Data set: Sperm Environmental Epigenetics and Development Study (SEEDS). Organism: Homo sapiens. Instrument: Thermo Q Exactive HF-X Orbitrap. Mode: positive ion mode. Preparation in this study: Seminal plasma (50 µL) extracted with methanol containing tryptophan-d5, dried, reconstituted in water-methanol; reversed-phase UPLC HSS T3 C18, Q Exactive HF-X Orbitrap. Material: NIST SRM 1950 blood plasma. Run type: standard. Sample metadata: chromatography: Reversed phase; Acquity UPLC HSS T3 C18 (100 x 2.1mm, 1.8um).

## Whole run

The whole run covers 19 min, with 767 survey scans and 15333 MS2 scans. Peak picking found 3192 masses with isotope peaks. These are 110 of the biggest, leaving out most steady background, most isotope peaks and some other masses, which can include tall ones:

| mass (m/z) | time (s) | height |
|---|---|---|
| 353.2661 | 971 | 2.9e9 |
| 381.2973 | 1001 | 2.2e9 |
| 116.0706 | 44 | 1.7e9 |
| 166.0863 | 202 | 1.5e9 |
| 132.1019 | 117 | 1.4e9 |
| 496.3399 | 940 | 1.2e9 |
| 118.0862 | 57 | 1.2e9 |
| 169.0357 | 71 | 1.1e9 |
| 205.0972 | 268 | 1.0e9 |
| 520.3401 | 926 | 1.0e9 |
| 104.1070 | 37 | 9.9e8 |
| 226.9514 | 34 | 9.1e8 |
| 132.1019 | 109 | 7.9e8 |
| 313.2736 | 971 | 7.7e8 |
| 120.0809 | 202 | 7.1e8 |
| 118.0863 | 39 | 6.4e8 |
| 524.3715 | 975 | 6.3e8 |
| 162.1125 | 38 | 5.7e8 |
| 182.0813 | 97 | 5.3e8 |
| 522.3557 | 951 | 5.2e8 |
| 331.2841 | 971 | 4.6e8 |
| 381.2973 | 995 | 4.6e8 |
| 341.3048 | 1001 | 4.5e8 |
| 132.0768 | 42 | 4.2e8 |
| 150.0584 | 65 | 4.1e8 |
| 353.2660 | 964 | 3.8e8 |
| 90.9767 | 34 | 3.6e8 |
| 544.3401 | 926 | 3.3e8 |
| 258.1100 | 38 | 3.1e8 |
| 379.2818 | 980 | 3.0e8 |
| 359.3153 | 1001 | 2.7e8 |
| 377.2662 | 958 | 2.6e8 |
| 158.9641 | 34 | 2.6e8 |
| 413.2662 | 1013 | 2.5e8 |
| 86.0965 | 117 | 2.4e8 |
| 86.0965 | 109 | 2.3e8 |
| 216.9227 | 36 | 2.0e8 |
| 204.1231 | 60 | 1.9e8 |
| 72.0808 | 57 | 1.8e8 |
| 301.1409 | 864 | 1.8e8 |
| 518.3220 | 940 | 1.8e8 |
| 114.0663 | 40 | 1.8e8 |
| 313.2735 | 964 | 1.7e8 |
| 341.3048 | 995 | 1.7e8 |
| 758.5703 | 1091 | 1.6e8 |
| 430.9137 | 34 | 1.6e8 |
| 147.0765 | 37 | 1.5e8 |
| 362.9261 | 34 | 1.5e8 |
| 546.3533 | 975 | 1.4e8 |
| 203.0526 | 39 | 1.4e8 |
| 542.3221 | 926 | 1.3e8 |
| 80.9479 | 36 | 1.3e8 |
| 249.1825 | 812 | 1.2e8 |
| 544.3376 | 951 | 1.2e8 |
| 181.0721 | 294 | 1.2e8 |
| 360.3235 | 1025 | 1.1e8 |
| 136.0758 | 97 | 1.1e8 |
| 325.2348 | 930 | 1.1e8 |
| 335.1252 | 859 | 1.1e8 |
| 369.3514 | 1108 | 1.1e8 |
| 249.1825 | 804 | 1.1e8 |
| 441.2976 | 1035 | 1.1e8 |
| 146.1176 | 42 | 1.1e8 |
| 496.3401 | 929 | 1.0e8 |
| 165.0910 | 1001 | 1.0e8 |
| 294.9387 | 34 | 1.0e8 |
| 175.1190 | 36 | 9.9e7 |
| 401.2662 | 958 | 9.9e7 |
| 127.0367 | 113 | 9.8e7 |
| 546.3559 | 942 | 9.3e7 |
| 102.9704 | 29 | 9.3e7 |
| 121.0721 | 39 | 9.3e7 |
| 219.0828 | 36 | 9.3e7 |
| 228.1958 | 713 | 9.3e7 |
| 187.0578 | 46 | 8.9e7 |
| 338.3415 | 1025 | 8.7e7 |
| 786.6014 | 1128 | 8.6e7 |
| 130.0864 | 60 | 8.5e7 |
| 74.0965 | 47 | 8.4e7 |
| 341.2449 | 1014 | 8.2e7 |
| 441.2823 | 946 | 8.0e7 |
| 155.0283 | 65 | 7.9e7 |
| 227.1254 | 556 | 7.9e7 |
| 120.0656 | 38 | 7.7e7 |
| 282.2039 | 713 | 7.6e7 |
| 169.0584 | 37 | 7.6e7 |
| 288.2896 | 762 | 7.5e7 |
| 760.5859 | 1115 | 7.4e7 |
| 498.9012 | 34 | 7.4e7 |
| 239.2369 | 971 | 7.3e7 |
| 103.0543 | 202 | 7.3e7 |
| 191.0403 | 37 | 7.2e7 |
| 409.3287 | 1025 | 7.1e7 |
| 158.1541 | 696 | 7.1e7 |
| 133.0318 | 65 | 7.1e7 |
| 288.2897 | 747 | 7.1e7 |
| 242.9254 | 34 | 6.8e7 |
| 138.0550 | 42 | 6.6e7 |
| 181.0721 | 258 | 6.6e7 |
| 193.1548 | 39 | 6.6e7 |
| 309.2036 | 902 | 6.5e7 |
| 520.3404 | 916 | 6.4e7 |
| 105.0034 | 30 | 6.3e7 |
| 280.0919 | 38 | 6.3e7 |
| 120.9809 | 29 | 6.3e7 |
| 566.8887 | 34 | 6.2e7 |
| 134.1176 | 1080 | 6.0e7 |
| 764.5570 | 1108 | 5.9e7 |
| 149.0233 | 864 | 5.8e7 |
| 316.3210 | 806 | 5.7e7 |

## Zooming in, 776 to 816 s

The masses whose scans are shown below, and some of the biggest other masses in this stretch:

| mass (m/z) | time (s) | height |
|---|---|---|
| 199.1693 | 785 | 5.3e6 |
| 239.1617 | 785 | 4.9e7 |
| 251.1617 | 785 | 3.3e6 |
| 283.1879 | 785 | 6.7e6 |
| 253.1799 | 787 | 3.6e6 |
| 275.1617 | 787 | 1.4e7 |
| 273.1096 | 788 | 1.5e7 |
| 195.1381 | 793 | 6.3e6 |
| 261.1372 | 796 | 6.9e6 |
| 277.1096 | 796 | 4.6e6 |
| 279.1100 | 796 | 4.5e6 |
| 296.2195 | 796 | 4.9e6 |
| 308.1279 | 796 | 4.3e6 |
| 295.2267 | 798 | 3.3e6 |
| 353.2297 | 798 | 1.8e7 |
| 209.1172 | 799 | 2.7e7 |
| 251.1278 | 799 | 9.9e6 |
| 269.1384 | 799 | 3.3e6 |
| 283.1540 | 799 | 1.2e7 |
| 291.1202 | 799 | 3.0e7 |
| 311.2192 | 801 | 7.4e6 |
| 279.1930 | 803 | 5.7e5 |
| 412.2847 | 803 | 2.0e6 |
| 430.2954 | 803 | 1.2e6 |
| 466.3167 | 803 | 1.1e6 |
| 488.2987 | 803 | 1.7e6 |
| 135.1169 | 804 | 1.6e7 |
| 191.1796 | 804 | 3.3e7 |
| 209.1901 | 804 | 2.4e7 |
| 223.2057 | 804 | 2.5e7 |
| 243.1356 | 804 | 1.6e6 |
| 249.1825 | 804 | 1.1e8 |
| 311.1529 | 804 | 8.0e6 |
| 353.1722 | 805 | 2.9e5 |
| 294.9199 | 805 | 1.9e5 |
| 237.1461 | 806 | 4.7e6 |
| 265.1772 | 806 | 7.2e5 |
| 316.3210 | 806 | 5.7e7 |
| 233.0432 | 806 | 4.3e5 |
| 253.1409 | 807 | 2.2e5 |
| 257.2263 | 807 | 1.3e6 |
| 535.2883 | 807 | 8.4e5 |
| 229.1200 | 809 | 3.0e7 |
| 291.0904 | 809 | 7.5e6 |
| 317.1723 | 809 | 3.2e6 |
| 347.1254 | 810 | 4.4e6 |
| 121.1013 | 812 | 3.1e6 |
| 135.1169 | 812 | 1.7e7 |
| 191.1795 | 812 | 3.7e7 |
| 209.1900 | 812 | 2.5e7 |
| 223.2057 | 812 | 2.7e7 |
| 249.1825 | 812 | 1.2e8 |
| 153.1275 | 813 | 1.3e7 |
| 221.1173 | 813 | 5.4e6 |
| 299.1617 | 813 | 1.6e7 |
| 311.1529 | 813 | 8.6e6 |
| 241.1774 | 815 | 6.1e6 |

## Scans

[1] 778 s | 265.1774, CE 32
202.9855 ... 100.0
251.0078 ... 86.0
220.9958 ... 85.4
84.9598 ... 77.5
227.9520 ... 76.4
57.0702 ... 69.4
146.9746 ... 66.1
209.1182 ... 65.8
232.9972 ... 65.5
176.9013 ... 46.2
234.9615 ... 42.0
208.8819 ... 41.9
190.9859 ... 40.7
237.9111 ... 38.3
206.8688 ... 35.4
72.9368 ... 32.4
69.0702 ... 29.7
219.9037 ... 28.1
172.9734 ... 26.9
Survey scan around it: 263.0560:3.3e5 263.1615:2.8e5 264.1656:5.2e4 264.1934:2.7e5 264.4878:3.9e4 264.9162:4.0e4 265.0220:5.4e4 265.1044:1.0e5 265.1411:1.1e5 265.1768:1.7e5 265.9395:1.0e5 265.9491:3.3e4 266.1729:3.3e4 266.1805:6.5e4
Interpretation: Best ion formula, uncertain: C20H23+. What was isolated is the M+2 isotope of that ion. The spectrum may be mixed.

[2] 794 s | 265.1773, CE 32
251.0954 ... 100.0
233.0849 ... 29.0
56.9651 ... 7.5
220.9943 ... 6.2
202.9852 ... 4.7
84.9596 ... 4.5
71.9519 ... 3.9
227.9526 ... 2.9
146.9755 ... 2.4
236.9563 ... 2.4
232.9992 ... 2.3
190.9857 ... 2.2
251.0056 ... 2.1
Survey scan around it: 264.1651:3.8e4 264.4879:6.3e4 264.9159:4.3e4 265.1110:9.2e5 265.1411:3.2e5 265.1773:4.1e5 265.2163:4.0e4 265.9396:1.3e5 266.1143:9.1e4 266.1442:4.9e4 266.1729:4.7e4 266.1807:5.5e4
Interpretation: Best ion formula, uncertain: C14H26NaO3+. This ion alone may not settle the call. Much of the strong signal is not assigned to this ion. The spectrum may be mixed.

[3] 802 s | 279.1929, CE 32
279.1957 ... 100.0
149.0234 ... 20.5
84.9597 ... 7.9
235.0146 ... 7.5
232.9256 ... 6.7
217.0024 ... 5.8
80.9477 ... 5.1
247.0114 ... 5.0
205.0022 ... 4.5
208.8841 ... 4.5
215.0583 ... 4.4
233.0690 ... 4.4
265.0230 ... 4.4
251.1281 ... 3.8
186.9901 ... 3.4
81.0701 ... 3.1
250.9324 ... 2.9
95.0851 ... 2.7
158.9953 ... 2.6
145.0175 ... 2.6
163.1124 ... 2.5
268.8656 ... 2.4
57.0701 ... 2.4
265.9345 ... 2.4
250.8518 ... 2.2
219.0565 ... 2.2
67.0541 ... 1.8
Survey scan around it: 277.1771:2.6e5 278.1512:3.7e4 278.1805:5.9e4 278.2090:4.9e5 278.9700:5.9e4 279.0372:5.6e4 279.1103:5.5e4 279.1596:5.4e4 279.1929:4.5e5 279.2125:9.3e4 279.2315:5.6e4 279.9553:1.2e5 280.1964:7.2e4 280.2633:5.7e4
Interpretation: Small ions: 95.0851 C7H11+, 81.0701 C6H9+, 67.0541 C5H7+, 57.0701 C4H9+.

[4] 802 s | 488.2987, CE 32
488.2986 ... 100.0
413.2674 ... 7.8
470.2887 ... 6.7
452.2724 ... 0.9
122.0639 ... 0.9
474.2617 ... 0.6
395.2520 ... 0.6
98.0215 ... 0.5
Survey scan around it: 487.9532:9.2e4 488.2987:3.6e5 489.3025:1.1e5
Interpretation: Neutral formula C26H43NO6 ([M+Na]+); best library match glycocholic acid, SMILES CC(CCC(=O)NCC(=O)O)C1CCC2C3C(O)CC4CC(O)CCC4(C)C3CC(O)C12C. A positional isomer or stereoisomer could give the same spectrum.
Assigned peaks: m/z 98.0215 C2H5NNaO2+; m/z 413.2674 C24H38NaO4+ (loss of C2H5NO2); m/z 470.2887 C26H41NNaO5+ (loss of H2O); m/z 488.2986 C26H43NNaO6+ (precursor)

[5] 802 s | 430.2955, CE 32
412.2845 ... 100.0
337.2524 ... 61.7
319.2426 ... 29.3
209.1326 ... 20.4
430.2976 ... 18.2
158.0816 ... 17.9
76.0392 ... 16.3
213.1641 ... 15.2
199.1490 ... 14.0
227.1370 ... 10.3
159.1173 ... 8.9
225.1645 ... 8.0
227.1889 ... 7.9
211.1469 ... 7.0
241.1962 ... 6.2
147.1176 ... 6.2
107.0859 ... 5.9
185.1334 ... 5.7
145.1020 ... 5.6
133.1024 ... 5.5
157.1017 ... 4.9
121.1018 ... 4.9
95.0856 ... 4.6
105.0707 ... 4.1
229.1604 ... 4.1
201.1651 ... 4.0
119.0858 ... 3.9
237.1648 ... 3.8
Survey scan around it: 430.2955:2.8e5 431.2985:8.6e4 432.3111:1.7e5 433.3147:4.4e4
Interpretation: The ion is C26H40NO4+. Likely class: Steroids and steroid derivatives.
Assigned peaks: m/z 76.0392 C2H6NO2+; m/z 95.0856 C7H11+; m/z 105.0707 C8H9+; m/z 107.0859 C8H11+; m/z 121.1018 C9H13+; m/z 145.1020 C11H13+; m/z 147.1176 C11H15+; m/z 157.1017 C12H13+; m/z 158.0816 C7H12NO3+; m/z 159.1173 C12H15+; m/z 185.1334 C14H17+; m/z 199.1490 C15H19+; m/z 209.1326 C16H17+; m/z 213.1641 C16H21+; m/z 225.1645 C17H21+; m/z 241.1962 C18H25+; m/z 319.2426 C24H31+; m/z 337.2524 C24H33O+ (loss of C2H7NO3); m/z 412.2845 C26H38NO3+ (loss of H2O); m/z 430.2976 C26H40NO4+ (precursor)

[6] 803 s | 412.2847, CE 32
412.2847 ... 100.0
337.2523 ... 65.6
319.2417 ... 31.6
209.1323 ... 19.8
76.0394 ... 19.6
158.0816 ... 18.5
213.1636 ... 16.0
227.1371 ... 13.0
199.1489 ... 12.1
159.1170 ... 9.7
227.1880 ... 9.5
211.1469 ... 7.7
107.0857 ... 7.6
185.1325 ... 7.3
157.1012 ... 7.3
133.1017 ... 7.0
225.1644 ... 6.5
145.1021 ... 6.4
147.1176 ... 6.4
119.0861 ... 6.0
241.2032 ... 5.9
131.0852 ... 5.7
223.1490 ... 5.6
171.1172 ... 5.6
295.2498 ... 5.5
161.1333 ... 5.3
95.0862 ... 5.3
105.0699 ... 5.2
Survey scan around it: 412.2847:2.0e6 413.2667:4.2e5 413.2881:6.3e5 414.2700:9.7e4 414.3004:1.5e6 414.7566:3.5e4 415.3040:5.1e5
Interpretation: Appears at about the same time as scan 5, whose fragments include this mass, so it may be a piece formed before the scan. Going by this scan only: The ion is C26H38NO3+. Likely class: Steroids and steroid derivatives. May be an in-source fragment.
Assigned peaks: m/z 76.0394 C2H6NO2+; m/z 95.0862 C7H11+; m/z 105.0699 C8H9+; m/z 107.0857 C8H11+; m/z 119.0861 C9H11+; m/z 131.0852 C10H11+; m/z 133.1017 C10H13+; m/z 145.1021 C11H13+; m/z 147.1176 C11H15+; m/z 157.1012 C12H13+; m/z 158.0816 C7H12NO3+; m/z 159.1170 C12H15+; m/z 161.1333 C12H17+; m/z 171.1172 C13H15+; m/z 185.1325 C14H17+; m/z 199.1489 C15H19+; m/z 209.1323 C16H17+; m/z 213.1636 C16H21+; m/z 223.1490 C17H19+; m/z 225.1644 C17H21+; m/z 319.2417 C24H31+ (loss of C2H7NO3); m/z 337.2523 C24H33O+ (loss of C2H5NO2); m/z 412.2847 C26H38NO3+ (precursor)

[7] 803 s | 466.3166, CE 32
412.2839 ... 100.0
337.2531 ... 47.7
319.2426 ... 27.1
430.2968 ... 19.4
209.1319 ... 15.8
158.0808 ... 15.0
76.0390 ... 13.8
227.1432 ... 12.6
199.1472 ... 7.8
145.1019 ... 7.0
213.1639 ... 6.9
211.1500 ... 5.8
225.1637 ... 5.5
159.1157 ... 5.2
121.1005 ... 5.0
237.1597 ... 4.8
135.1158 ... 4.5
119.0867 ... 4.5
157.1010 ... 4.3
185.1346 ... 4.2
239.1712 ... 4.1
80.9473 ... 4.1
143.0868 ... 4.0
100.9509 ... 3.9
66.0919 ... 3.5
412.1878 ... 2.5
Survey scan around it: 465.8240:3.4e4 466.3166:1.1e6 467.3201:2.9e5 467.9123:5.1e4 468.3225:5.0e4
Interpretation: Comes out with scan 4, and together they fit one molecule, C26H43NO6, as [M+Na]+ there and [M+H]+ here. Putatively glycocholic acid (C26H43NO6, [M+H]+): CC(CCC(=O)NCC(=O)O)C1CCC2C3C(O)CC4CC(O)CCC4(C)C3CC(O)C12C. Belongs to Steroids and steroid derivatives.
Assigned peaks: m/z 76.0390 C2H6NO2+; m/z 158.0808 C7H12NO3+ (piece *C(C)CCC(=O)NCC(=O)O); m/z 209.1319 C16H17+; m/z 213.1639 C16H21+; m/z 227.1432 C16H19O+; m/z 319.2426 C24H31+; m/z 337.2531 C24H33O+; m/z 412.2839 C26H38NO3+ (loss of 3 H2O); m/z 430.2968 C26H40NO4+ (loss of 2 H2O)

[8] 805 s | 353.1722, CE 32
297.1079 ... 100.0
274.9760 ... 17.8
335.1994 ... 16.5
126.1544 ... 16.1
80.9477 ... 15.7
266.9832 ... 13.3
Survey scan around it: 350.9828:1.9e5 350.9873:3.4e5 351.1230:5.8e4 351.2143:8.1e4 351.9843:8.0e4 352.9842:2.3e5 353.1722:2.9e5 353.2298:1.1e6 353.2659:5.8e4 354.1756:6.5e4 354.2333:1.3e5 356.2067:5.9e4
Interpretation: The ion is C20H26NaO4+. This ion alone may not settle the call. The spectrum may be mixed.

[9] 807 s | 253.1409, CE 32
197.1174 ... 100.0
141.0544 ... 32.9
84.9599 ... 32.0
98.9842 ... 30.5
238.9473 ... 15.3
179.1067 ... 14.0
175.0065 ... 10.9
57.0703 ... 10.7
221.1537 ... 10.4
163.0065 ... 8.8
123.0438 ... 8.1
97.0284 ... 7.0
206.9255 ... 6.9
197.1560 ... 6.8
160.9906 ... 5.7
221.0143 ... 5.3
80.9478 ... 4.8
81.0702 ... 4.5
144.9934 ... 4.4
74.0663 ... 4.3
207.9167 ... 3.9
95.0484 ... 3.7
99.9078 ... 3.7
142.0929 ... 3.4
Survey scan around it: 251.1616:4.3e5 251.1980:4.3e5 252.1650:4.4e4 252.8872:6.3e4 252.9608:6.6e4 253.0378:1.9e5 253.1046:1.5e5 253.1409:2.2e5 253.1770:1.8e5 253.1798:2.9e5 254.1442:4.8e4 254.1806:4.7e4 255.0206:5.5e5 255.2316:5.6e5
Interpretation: Best ion formula, uncertain: C12H22NaO4+. The call may need more than this one scan. The spectrum may be mixed.
Assigned peaks: m/z 57.0703 C4H9+; m/z 81.0702 C6H9+; m/z 97.0284 C5H5O2+; m/z 123.0438 C7H7O2+; m/z 141.0544 C7H9O3+; m/z 179.1067 C11H15O2+; m/z 197.1174 C11H17O3+

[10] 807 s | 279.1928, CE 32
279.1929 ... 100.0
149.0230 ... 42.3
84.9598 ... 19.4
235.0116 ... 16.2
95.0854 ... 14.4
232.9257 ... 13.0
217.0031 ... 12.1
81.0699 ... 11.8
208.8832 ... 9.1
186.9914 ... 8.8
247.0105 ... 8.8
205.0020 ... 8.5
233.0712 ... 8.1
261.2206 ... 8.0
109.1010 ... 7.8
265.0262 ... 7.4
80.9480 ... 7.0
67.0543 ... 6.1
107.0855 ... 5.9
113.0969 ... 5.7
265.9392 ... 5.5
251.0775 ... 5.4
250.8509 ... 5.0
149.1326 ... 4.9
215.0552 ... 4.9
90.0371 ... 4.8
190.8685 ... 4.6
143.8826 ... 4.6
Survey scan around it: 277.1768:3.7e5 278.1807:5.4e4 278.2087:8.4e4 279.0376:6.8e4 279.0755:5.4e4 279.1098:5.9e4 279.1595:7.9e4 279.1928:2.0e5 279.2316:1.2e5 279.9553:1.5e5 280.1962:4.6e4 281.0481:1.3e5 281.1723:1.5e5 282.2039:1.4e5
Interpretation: Best ion formula, uncertain: C15H28NaO3+. This ion alone may not settle the call. The spectrum may be mixed.

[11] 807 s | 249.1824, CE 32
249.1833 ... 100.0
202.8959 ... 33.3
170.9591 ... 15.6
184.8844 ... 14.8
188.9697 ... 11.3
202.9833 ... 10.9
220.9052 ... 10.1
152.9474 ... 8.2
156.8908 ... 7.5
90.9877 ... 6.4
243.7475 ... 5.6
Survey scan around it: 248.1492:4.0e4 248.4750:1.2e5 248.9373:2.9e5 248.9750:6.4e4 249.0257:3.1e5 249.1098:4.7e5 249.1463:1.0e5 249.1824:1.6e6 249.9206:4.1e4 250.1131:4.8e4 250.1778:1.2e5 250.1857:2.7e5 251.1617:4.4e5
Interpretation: Likely inorganic or metal-containing ion.

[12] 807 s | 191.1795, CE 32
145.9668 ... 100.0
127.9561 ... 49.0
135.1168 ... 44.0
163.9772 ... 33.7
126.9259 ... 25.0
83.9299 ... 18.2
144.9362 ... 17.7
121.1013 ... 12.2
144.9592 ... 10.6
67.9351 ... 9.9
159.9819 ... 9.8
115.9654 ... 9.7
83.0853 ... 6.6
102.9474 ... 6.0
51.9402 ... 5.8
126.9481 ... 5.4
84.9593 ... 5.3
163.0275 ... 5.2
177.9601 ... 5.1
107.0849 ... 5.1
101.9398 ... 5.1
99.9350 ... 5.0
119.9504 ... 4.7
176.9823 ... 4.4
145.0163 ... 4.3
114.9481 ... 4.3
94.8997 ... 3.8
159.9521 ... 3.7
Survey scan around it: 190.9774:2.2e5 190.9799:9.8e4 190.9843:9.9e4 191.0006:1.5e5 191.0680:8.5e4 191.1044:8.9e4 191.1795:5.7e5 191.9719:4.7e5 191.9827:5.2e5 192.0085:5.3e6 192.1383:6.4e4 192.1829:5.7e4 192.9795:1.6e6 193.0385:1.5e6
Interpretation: Best ion formula, uncertain: C14H23+. Much of the strong signal is not assigned to this ion. The spectrum may be mixed.

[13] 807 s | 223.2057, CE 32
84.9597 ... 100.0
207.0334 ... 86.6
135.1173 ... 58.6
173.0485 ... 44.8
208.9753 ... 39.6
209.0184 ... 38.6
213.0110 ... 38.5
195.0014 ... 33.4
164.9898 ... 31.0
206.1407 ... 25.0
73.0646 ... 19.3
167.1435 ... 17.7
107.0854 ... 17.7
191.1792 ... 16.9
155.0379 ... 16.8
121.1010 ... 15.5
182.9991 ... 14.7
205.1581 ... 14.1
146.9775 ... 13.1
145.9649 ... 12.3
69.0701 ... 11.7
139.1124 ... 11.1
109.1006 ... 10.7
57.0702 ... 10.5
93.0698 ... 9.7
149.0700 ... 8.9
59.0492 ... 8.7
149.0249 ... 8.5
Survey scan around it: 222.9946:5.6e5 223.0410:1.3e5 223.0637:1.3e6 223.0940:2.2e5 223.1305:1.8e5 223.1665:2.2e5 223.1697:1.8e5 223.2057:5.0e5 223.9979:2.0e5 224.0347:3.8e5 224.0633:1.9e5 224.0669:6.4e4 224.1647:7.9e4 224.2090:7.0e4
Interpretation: C15H27O+; most likely C15H26O as [M+H]+. No structure assigned. Much of the strong signal is not assigned to this ion. The spectrum may be mixed.

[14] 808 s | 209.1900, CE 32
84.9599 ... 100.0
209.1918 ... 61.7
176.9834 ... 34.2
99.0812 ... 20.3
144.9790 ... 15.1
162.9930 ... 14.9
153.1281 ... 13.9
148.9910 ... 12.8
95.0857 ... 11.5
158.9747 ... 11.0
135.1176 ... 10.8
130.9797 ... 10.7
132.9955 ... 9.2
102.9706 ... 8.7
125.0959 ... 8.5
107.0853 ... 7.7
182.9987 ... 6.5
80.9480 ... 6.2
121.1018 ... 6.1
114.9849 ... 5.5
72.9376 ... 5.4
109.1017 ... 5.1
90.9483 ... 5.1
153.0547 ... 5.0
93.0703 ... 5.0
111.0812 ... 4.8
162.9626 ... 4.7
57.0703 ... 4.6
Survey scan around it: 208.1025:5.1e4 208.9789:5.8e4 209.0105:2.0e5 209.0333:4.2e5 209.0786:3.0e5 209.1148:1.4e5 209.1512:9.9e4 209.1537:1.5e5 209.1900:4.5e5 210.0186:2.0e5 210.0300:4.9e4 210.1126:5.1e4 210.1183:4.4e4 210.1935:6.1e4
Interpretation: Small ions: 153.1281 C10H17O+, 125.0959 C8H13O+, 121.1018 C9H13+, 109.1017 C8H13+, 107.0853 C8H11+, 95.0857 C7H11+, 93.0703 C7H9+. The spectrum may be mixed.

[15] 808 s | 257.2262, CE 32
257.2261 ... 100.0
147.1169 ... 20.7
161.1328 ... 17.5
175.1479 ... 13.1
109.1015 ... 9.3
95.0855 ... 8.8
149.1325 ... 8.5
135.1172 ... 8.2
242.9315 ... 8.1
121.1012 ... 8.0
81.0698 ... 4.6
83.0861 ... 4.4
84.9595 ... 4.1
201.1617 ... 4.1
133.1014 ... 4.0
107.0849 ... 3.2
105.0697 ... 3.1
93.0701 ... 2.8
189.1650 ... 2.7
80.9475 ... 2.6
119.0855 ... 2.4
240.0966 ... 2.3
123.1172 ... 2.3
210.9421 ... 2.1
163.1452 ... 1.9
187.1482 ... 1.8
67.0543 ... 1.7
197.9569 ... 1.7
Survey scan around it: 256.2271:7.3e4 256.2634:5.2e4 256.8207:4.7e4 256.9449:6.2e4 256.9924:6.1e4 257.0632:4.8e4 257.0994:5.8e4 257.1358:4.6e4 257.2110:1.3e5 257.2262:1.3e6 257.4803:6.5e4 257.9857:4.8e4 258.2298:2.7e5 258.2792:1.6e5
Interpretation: The ion is C19H29+.
Chance of each structure: 8% Androstane-3,17-diol, CC12CCC3C(CCC4CC(O)CCC43C)C1CCC2O as [M+H-2H2O]+; 8% CC12CCCC1C1CC=C3CC(O)CCC3(C)C1CC2 as [M+H-H2O]+; 8% CC12CCCC=C1CCC1C2CCC2(C)C(O)CCC12 as [M+H-H2O]+; 76% none of these
Assigned peaks: m/z 67.0543 C5H7+; m/z 81.0698 C6H9+; m/z 83.0861 C6H11+; m/z 93.0701 C7H9+; m/z 95.0855 C7H11+; m/z 105.0697 C8H9+; m/z 107.0849 C8H11+; m/z 109.1015 C8H13+; m/z 119.0855 C9H11+; m/z 121.1012 C9H13+; m/z 123.1172 C9H15+; m/z 133.1014 C10H13+; m/z 135.1172 C10H15+; m/z 147.1169 C11H15+; m/z 149.1325 C11H17+; m/z 161.1328 C12H17+ (loss of C7H12); m/z 175.1479 C13H19+ (loss of C6H10); m/z 187.1482 C14H19+ (loss of C5H10); m/z 257.2261 C19H29+ (precursor)

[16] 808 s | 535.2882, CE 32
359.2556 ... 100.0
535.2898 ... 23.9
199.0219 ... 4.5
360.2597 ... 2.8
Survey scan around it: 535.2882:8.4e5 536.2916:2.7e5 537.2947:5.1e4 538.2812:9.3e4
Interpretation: C27H44NaO9+; most likely C27H44O9 as [M+Na]+. No structure assigned. Likely class: Steroids and steroid derivatives.
Chance of each structure for C27H44O9 [M+Na]+: 9% Pregnanetriol 3a-O-b-glucuronide, CC(O)C1(O)CCC2C3CCC4CC(OC5OC(C(=O)O)C(O)C(O)C5O)CCC4(C)C3CCC21C; 4% CC(O)C1CCC2C3CC(O)C4CC(OC5OC(C(=O)O)C(O)C(O)C5O)CCC4(C)C3CCC12C; 87% none of these
Assigned peaks: m/z 199.0219 C6H8NaO6+; m/z 359.2556 C21H36NaO3+; m/z 535.2898 C27H44NaO9+ (precursor)

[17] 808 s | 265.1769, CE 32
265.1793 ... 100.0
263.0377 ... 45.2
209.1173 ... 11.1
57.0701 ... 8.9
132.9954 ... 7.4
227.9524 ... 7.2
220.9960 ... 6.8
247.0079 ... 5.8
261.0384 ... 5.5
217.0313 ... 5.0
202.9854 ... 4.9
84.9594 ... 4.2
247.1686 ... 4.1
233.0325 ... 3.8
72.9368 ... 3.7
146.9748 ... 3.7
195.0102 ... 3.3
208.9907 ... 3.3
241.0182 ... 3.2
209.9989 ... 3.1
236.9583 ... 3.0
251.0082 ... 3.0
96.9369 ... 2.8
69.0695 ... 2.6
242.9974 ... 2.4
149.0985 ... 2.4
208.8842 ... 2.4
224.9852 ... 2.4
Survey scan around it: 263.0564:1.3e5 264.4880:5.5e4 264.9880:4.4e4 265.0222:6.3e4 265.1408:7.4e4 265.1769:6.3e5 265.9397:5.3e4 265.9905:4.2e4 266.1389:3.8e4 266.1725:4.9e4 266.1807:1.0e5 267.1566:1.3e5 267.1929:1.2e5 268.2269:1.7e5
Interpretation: Small ions: 69.0695 C5H9+, 57.0701 C4H9+.

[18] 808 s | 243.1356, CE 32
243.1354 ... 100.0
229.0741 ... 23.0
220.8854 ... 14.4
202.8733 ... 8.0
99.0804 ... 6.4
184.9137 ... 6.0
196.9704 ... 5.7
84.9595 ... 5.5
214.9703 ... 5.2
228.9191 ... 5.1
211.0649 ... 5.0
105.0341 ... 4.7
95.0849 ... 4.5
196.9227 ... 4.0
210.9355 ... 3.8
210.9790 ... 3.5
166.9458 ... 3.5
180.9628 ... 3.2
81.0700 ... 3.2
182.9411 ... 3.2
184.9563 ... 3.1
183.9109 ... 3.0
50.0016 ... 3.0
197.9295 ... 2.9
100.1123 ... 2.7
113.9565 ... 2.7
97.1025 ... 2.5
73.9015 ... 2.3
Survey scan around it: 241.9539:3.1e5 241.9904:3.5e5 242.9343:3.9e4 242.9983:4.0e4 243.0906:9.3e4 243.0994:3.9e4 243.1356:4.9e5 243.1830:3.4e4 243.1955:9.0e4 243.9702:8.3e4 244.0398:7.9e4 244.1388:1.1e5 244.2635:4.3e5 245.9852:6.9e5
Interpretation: Small ions: 100.1123 C6H14N+, 99.0804 C6H11O+, 81.0700 C6H9+.

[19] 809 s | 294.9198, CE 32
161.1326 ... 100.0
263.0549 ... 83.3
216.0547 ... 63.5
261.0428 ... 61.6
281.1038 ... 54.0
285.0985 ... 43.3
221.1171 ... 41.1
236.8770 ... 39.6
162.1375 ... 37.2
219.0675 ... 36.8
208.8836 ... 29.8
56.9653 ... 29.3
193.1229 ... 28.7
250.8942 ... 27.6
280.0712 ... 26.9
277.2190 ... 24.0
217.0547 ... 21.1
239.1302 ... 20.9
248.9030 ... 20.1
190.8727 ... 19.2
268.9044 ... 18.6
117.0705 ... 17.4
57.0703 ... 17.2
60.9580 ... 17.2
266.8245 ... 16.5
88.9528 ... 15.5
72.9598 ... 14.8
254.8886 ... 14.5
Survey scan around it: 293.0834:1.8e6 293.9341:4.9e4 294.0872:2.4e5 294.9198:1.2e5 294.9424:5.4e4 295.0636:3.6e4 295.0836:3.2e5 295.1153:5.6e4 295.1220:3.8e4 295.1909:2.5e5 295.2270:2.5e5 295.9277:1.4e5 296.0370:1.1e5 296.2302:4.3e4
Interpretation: Likely inorganic or metal-containing ion. A better scan would help confirm this. The spectrum may be mixed.

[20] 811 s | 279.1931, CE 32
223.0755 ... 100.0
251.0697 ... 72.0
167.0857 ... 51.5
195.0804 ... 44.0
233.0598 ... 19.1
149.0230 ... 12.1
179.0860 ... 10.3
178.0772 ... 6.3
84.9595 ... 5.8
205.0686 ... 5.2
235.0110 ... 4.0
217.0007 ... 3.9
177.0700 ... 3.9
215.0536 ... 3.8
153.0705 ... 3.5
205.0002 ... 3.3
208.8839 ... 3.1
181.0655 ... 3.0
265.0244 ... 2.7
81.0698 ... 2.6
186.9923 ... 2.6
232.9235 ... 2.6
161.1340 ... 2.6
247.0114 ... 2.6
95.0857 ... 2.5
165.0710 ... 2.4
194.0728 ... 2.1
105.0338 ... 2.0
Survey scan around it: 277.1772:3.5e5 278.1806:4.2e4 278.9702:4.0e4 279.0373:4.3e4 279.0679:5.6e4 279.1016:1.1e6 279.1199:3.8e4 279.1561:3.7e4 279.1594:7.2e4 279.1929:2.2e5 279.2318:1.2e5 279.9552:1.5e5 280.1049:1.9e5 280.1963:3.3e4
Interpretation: Best ion formula, uncertain: C15H28NaO3+. This ion alone may not settle the call. Much of the strong signal is not assigned to this ion. The spectrum may be mixed.

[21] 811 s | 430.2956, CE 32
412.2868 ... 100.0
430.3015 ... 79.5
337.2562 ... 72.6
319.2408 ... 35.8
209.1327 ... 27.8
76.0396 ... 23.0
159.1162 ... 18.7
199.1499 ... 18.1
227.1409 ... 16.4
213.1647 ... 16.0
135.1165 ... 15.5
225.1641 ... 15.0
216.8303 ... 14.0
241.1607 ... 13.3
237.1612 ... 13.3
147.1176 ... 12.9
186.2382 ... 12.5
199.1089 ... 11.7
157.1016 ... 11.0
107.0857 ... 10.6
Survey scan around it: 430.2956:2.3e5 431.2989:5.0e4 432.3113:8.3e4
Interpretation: Small ions: 157.1016 C12H13+, 135.1165 C10H15+, 107.0857 C8H11+, 76.0396 C2H6NO2+.

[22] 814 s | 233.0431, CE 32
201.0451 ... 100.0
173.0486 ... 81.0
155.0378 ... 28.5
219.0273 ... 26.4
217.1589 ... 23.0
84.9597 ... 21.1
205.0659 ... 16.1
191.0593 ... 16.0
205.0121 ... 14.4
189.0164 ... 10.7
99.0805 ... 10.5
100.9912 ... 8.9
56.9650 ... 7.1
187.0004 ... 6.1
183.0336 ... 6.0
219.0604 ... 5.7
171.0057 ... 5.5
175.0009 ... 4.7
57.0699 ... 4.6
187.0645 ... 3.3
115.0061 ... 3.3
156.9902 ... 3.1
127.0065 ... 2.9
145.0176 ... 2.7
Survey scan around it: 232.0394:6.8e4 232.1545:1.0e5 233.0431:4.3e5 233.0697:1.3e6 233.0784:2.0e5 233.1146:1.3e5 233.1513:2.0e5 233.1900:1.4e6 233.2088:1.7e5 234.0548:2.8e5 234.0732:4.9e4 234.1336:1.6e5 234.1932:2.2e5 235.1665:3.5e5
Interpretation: No annotation. The spectrum may be mixed.

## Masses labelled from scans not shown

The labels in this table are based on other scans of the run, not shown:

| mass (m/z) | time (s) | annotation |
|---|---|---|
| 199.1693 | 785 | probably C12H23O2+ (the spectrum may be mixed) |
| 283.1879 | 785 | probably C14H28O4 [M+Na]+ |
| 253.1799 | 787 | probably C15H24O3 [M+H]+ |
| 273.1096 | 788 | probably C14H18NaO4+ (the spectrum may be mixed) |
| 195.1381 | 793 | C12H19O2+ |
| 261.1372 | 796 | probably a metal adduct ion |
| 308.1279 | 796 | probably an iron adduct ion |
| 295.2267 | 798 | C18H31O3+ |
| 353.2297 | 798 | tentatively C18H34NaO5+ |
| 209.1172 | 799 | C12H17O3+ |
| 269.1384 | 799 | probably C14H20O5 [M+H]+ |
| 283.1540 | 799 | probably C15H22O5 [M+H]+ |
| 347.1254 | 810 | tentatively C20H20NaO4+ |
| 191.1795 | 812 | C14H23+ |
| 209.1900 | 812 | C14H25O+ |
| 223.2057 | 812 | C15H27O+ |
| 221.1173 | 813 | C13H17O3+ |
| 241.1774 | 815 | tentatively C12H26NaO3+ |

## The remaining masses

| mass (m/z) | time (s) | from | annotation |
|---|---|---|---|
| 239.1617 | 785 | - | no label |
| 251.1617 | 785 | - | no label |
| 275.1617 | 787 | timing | probably [M+Na]+ of the molecule that gives 253.1799 (C15H24O3) |
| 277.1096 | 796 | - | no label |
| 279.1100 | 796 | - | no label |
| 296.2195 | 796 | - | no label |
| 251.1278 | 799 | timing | probably [M+H-H2O]+ of the molecule that gives 269.1384 (C14H20O5) |
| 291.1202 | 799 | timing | probably [M+Na]+ of the molecule that gives 269.1384 (C14H20O5) |
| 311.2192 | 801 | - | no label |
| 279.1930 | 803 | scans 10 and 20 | tentatively C15H28NaO3+ (the spectrum may be mixed) |
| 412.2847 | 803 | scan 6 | C26H38NO3+ |
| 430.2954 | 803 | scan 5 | C26H40NO4+ |
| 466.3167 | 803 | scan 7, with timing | probably [M+H]+ of the molecule that gives 488.2987 (putatively glycocholic acid) |
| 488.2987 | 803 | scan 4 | putatively glycocholic acid, C26H43NO6 [M+Na]+ |
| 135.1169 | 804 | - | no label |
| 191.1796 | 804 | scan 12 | tentatively C14H23+ (the spectrum may be mixed) |
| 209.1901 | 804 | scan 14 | no label |
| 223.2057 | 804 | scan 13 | probably C15H26O [M+H]+ (the spectrum may be mixed) |
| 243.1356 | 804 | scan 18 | no label |
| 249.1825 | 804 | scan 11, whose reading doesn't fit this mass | no label |
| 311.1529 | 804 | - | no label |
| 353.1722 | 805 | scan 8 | probably C20H26NaO4+ (the spectrum may be mixed) |
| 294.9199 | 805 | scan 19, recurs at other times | probably an inorganic or metal-containing ion (perhaps background, or a peak's tail) |
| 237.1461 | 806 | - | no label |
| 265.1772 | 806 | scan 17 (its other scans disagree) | no label |
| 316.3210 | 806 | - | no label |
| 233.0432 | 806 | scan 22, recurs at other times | no label (perhaps background, or a peak's tail) |
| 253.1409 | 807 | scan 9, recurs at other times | tentatively C12H22NaO4+ (the spectrum may be mixed) (perhaps background, or a peak's tail) |
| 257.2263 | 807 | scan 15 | C19H29+ |
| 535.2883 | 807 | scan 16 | probably C27H44O9 [M+Na]+ |
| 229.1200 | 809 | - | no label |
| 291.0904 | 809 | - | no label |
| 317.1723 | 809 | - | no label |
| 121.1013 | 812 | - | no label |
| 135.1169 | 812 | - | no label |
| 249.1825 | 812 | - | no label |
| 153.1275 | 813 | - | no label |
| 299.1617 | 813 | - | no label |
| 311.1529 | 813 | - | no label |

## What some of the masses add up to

- At 787 s, 2 masses probably come from one molecule, C15H24O3: 253.1799 [M+H]+ and 275.1617 [M+Na]+.
- At 799 s, 3 masses probably come from one molecule, C14H20O5: 269.1384 [M+H]+, 291.1202 [M+Na]+ and 251.1278 [M+H-H2O]+.
- At 803 s, 2 masses probably come from one molecule, putatively glycocholic acid (C26H43NO6): 488.2987 [M+Na]+ and 466.3167 [M+H]+.